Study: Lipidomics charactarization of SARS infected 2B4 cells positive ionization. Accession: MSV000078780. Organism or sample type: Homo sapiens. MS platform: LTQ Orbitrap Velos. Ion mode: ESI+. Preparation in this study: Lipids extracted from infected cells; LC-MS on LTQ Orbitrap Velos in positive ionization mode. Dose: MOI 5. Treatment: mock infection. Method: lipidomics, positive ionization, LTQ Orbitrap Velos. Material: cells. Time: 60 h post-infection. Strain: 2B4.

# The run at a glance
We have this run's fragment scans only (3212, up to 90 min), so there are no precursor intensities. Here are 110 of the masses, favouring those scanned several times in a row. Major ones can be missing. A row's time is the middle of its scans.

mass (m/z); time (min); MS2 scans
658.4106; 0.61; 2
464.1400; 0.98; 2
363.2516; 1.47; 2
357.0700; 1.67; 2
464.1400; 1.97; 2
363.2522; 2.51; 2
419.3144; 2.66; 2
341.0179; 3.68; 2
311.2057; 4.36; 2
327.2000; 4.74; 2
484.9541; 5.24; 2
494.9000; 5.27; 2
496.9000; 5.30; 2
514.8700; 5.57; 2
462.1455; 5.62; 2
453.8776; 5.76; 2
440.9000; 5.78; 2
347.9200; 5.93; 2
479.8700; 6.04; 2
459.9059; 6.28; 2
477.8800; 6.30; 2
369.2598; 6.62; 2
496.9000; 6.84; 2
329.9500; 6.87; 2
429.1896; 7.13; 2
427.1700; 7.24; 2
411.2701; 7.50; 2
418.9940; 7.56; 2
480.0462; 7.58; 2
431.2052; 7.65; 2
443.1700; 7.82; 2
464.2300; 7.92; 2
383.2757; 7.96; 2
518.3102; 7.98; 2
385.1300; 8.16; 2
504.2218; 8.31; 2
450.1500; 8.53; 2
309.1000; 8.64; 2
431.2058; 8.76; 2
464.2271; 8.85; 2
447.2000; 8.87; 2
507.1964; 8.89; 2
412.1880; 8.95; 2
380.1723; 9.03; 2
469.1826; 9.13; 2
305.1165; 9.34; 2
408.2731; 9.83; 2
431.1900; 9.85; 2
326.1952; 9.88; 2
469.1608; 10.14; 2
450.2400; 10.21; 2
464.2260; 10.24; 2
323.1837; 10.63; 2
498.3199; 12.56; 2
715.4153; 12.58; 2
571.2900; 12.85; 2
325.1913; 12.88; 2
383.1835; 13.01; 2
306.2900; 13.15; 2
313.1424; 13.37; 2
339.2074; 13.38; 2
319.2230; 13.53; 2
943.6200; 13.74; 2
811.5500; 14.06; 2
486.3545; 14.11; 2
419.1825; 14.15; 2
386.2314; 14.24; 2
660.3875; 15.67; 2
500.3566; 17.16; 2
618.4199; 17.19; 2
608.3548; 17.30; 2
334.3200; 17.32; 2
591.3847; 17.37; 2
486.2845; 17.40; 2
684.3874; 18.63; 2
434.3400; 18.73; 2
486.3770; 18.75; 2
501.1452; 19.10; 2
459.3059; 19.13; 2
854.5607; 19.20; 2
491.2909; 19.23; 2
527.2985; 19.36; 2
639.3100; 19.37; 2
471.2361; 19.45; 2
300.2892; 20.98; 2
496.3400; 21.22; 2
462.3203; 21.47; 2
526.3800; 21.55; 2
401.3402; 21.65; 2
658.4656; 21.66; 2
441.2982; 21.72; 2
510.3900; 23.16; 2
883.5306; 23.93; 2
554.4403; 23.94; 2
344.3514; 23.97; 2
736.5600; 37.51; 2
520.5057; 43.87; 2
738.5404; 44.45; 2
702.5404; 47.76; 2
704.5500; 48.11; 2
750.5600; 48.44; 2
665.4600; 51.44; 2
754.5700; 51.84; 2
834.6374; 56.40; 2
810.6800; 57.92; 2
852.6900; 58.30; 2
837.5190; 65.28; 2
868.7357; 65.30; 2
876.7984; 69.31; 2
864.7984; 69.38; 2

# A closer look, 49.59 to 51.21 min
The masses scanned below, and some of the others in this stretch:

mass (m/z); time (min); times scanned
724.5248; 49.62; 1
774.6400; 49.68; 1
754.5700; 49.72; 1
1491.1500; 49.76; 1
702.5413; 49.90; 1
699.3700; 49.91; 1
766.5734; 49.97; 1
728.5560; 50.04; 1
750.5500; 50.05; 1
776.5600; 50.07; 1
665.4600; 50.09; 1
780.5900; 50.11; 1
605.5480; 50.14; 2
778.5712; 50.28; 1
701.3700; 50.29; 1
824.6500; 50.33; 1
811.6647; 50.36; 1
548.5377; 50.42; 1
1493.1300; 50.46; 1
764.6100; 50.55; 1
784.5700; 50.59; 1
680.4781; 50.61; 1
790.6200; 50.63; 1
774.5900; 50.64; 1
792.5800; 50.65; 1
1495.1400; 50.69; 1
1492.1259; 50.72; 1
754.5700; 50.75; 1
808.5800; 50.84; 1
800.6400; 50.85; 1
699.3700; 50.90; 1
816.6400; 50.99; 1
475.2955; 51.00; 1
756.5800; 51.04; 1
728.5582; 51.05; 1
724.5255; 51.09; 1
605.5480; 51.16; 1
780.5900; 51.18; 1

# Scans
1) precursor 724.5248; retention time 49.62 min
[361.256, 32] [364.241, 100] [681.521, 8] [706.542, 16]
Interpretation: Tentative composition C41H75NO7P+. A better scan would help confirm this.
Fragment ions: 681.521 C40H74O6P+ (loss of HNCO)

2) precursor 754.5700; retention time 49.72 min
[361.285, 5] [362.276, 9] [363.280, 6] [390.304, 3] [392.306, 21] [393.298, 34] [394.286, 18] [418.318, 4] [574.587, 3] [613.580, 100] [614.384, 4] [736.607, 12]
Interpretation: Candidate ion formulas, none certain: C43H81NO7P+, score 0.27. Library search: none.

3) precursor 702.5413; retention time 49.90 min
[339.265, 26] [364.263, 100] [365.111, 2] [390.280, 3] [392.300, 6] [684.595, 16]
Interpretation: Likely formula C39H76NO7P ([M+H]+, ion C39H77NO7P+).

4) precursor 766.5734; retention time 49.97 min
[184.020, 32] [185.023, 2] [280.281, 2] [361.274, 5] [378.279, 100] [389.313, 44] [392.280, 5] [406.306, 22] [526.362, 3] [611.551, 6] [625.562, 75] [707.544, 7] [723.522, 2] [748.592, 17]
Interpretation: Ion formula C44H81NO7P+; adduct and structure open.

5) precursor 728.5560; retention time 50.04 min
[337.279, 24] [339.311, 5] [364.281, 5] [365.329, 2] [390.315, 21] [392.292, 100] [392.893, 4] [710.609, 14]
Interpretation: Ion formula C41H79NO7P+; adduct and structure open.

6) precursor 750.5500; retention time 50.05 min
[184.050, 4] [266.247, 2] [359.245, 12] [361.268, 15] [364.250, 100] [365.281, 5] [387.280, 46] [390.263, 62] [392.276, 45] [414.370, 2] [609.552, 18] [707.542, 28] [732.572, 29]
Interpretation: Losses from the precursor: HNCO to 707.542. Candidate ion formulas, none certain: C43H76NO9+, score 0.17. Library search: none.

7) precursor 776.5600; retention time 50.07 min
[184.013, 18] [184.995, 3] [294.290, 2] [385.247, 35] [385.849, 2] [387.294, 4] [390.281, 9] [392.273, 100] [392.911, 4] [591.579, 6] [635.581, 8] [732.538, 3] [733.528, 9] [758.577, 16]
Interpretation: Tentative composition C45H79NO7P+. A better scan would help confirm this.
Fragment ions: 385.247 C21H38O4P+; 591.579 C43H75+; 635.581 C44H75O2+

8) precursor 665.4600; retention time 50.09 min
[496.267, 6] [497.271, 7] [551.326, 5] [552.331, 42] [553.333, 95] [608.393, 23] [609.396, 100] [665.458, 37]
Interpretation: Tentative composition C42H64O4P+. The selected precursor is its M+2 isotope peak.

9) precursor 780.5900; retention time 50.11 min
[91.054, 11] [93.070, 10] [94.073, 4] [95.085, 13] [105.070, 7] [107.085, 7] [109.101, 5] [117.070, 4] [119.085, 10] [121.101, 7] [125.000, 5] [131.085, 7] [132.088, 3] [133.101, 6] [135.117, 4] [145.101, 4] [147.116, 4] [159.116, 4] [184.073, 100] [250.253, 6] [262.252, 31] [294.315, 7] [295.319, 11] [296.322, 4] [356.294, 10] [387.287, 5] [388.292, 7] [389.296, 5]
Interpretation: Likely formula C45H82NO7P ([M+H]+, ion C45H83NO7P+). A better scan would help confirm this.
Fragment ions: 91.054 C7H7+; 93.070 C7H9+; 95.085 C7H11+; 105.070 C8H9+; 107.085 C8H11+; 109.101 C8H13+; 117.070 C9H9+; 119.085 C9H11+; 121.101 C9H13+; 125.000 C2H6O4P+; 131.085 C10H11+; 133.101 C10H13+; 135.117 C10H15+; 145.101 C11H13+; 159.116 C12H15+; 184.073 C5H15NO4P+; 250.253 C17H32N+; 262.252 C18H32N+; 294.315 C20H40N+; 356.294 C24H38NO+; 387.287 C25H39O3+

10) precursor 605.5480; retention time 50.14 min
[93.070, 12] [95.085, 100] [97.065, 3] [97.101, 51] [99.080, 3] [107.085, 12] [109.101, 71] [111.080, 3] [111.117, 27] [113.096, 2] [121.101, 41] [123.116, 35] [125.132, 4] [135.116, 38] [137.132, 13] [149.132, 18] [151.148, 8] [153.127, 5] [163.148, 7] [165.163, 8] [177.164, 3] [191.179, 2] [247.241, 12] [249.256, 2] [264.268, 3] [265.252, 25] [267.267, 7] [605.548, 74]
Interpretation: Likely formula C39H74O5 ([M+H-H2O]+, ion C39H73O4+). Likely class: Glycerolipids.
Fragment ions: 93.070 C7H9+; 95.085 C7H11+; 97.101 C7H13+; 107.085 C8H11+; 109.101 C8H13+; 111.117 C8H15+; 121.101 C9H13+; 123.116 C9H15+; 135.116 C10H15+; 137.132 C10H17+; 149.132 C11H17+; 151.148 C11H19+; 153.127 C10H17O+; 163.148 C12H19+; 165.163 C12H21+; 247.241 C18H31+; 265.252 C18H33O+; 267.267 C18H35O+; 605.548 C39H73O4+ (precursor)

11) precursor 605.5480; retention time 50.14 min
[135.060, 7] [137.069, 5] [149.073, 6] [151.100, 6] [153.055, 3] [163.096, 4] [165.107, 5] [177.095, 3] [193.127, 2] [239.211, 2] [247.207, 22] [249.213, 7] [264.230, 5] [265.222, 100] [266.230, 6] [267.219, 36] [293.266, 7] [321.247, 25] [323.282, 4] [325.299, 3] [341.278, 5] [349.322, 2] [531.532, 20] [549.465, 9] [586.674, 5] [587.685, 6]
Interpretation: Ion formula C39H73O4+; adduct and structure open. A better scan would help confirm this.

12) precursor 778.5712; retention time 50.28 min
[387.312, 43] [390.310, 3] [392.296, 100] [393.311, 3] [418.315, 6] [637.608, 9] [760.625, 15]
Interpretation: Tentative composition C45H81NO7P+. Likely class: Glycerophospholipids.

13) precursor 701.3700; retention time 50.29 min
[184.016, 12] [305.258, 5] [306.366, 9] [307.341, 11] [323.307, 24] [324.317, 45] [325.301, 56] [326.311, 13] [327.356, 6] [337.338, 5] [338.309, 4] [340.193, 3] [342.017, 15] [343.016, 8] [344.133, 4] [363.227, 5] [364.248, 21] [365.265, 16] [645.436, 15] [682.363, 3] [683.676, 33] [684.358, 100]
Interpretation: No formula scored well. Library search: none.

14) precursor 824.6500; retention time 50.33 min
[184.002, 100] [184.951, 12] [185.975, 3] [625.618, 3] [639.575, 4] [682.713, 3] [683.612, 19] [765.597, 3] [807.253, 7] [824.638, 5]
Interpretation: Tentative composition C48H91NO7P+. A better scan would help confirm this.

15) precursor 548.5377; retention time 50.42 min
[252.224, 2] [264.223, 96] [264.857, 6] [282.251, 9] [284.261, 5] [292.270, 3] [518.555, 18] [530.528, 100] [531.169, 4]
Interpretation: Ion formula C36H70NO2+; adduct and structure open. A better scan would help confirm this. Some main peaks are unassigned, so the spectrum may be mixed.

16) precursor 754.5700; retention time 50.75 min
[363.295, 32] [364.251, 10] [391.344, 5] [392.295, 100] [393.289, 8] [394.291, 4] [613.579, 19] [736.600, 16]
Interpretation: Tentative composition C43H81NO7P+.

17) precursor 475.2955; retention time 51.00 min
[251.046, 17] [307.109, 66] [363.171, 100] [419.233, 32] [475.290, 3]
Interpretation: Likely formula C28H43O4P ([M+H]+, ion C28H44O4P+).
Fragment ions: 307.109 C16H20O4P+; 363.171 C20H28O4P+; 419.233 C24H36O4P+ (loss of C4H8)
Candidates for C28H43O4P [M+H]+, with the chance of each: 0.36 bis(2,4-ditert-butylphenyl) hydrogen phosphate, CC(C)(C)c1ccc(OP(=O)(O)Oc2ccc(C(C)(C)C)cc2C(C)(C)C)c(C(C)(C)C)c1; 0.64 none of these

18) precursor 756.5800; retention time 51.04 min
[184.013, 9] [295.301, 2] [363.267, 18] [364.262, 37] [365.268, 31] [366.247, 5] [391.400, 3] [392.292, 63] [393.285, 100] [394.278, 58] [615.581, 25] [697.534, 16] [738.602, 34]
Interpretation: Candidate ion formulas, none certain: C43H83NO7P+, score 0.10. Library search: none.

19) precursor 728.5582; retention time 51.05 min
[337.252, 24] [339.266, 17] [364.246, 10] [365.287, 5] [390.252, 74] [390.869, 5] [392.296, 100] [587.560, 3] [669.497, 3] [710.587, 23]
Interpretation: Tentative composition C41H79NO7P+. A better scan would help confirm this.
Fragment ions: 364.246 C21H34NO4+

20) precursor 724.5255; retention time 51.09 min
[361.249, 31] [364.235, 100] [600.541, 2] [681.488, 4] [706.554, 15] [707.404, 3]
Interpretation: Tentative composition C39H76NNaO7P+. This ion alone may not settle the call.

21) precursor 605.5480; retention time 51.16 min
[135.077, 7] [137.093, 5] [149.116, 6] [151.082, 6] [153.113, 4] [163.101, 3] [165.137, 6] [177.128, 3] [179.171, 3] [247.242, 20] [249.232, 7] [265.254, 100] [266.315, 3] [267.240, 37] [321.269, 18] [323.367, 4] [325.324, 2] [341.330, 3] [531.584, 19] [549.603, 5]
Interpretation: Tentative composition C39H73O4+.
Fragment ions: 149.116 C7H17O3+; 247.242 C18H31+; 265.254 C18H33O+

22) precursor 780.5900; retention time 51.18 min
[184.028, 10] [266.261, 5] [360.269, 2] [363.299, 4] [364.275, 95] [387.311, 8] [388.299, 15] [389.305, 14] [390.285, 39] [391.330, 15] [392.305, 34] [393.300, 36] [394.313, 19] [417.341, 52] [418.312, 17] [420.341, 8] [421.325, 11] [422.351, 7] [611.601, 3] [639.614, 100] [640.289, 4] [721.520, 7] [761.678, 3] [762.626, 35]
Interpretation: Tentative composition C45H83NO7P+. A better scan would help confirm this.
Fragment ions: 389.305 C25H41O3+; 391.330 C22H48O3P+; 393.300 C24H41O4+; 721.520 C42H74O7P+ (loss of C3H9N)

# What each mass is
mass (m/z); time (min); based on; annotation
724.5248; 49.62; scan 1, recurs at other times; tentatively C41H75NO7P+ (perhaps background, or a peak's tail)
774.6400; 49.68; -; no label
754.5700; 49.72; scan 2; no label
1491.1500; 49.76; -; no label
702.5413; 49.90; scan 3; probably C39H76NO7P [M+H]+
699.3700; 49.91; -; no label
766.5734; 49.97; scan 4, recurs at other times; probably C44H81NO7P+ (perhaps background, or a peak's tail)
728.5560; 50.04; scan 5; C41H79NO7P+
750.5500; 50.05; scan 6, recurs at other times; no label (perhaps background, or a peak's tail)
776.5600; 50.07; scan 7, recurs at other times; tentatively C45H79NO7P+ (perhaps background, or a peak's tail)
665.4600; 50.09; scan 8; perhaps an isotope peak of C42H64O4P+
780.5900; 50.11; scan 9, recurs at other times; probably C45H82NO7P [M+H]+ (perhaps background, or a peak's tail)
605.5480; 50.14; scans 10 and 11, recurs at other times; probably C39H74O5 [M+H-H2O]+ (perhaps background, or a peak's tail)
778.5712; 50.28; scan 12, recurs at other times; tentatively C45H81NO7P+ (perhaps background, or a peak's tail)
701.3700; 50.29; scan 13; no label
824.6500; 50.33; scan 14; tentatively C48H91NO7P+
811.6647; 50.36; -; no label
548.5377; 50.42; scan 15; probably C36H70NO2+ (the spectrum may be mixed)
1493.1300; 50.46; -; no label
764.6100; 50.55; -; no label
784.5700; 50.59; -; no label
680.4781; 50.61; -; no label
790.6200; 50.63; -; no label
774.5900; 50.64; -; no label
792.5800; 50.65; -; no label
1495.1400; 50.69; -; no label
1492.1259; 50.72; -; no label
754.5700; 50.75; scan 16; tentatively C43H81NO7P+
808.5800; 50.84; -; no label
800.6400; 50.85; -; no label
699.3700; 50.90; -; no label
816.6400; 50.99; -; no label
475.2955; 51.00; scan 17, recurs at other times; probably C28H43O4P [M+H]+ (perhaps background, or a peak's tail)
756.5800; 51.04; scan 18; no label
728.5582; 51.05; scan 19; tentatively C41H79NO7P+
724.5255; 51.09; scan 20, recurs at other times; tentatively C39H76NNaO7P+ (perhaps background, or a peak's tail)
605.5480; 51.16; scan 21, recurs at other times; tentatively C39H73O4+ (perhaps background, or a peak's tail)
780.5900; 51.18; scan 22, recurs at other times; tentatively C45H83NO7P+ (perhaps background, or a peak's tail)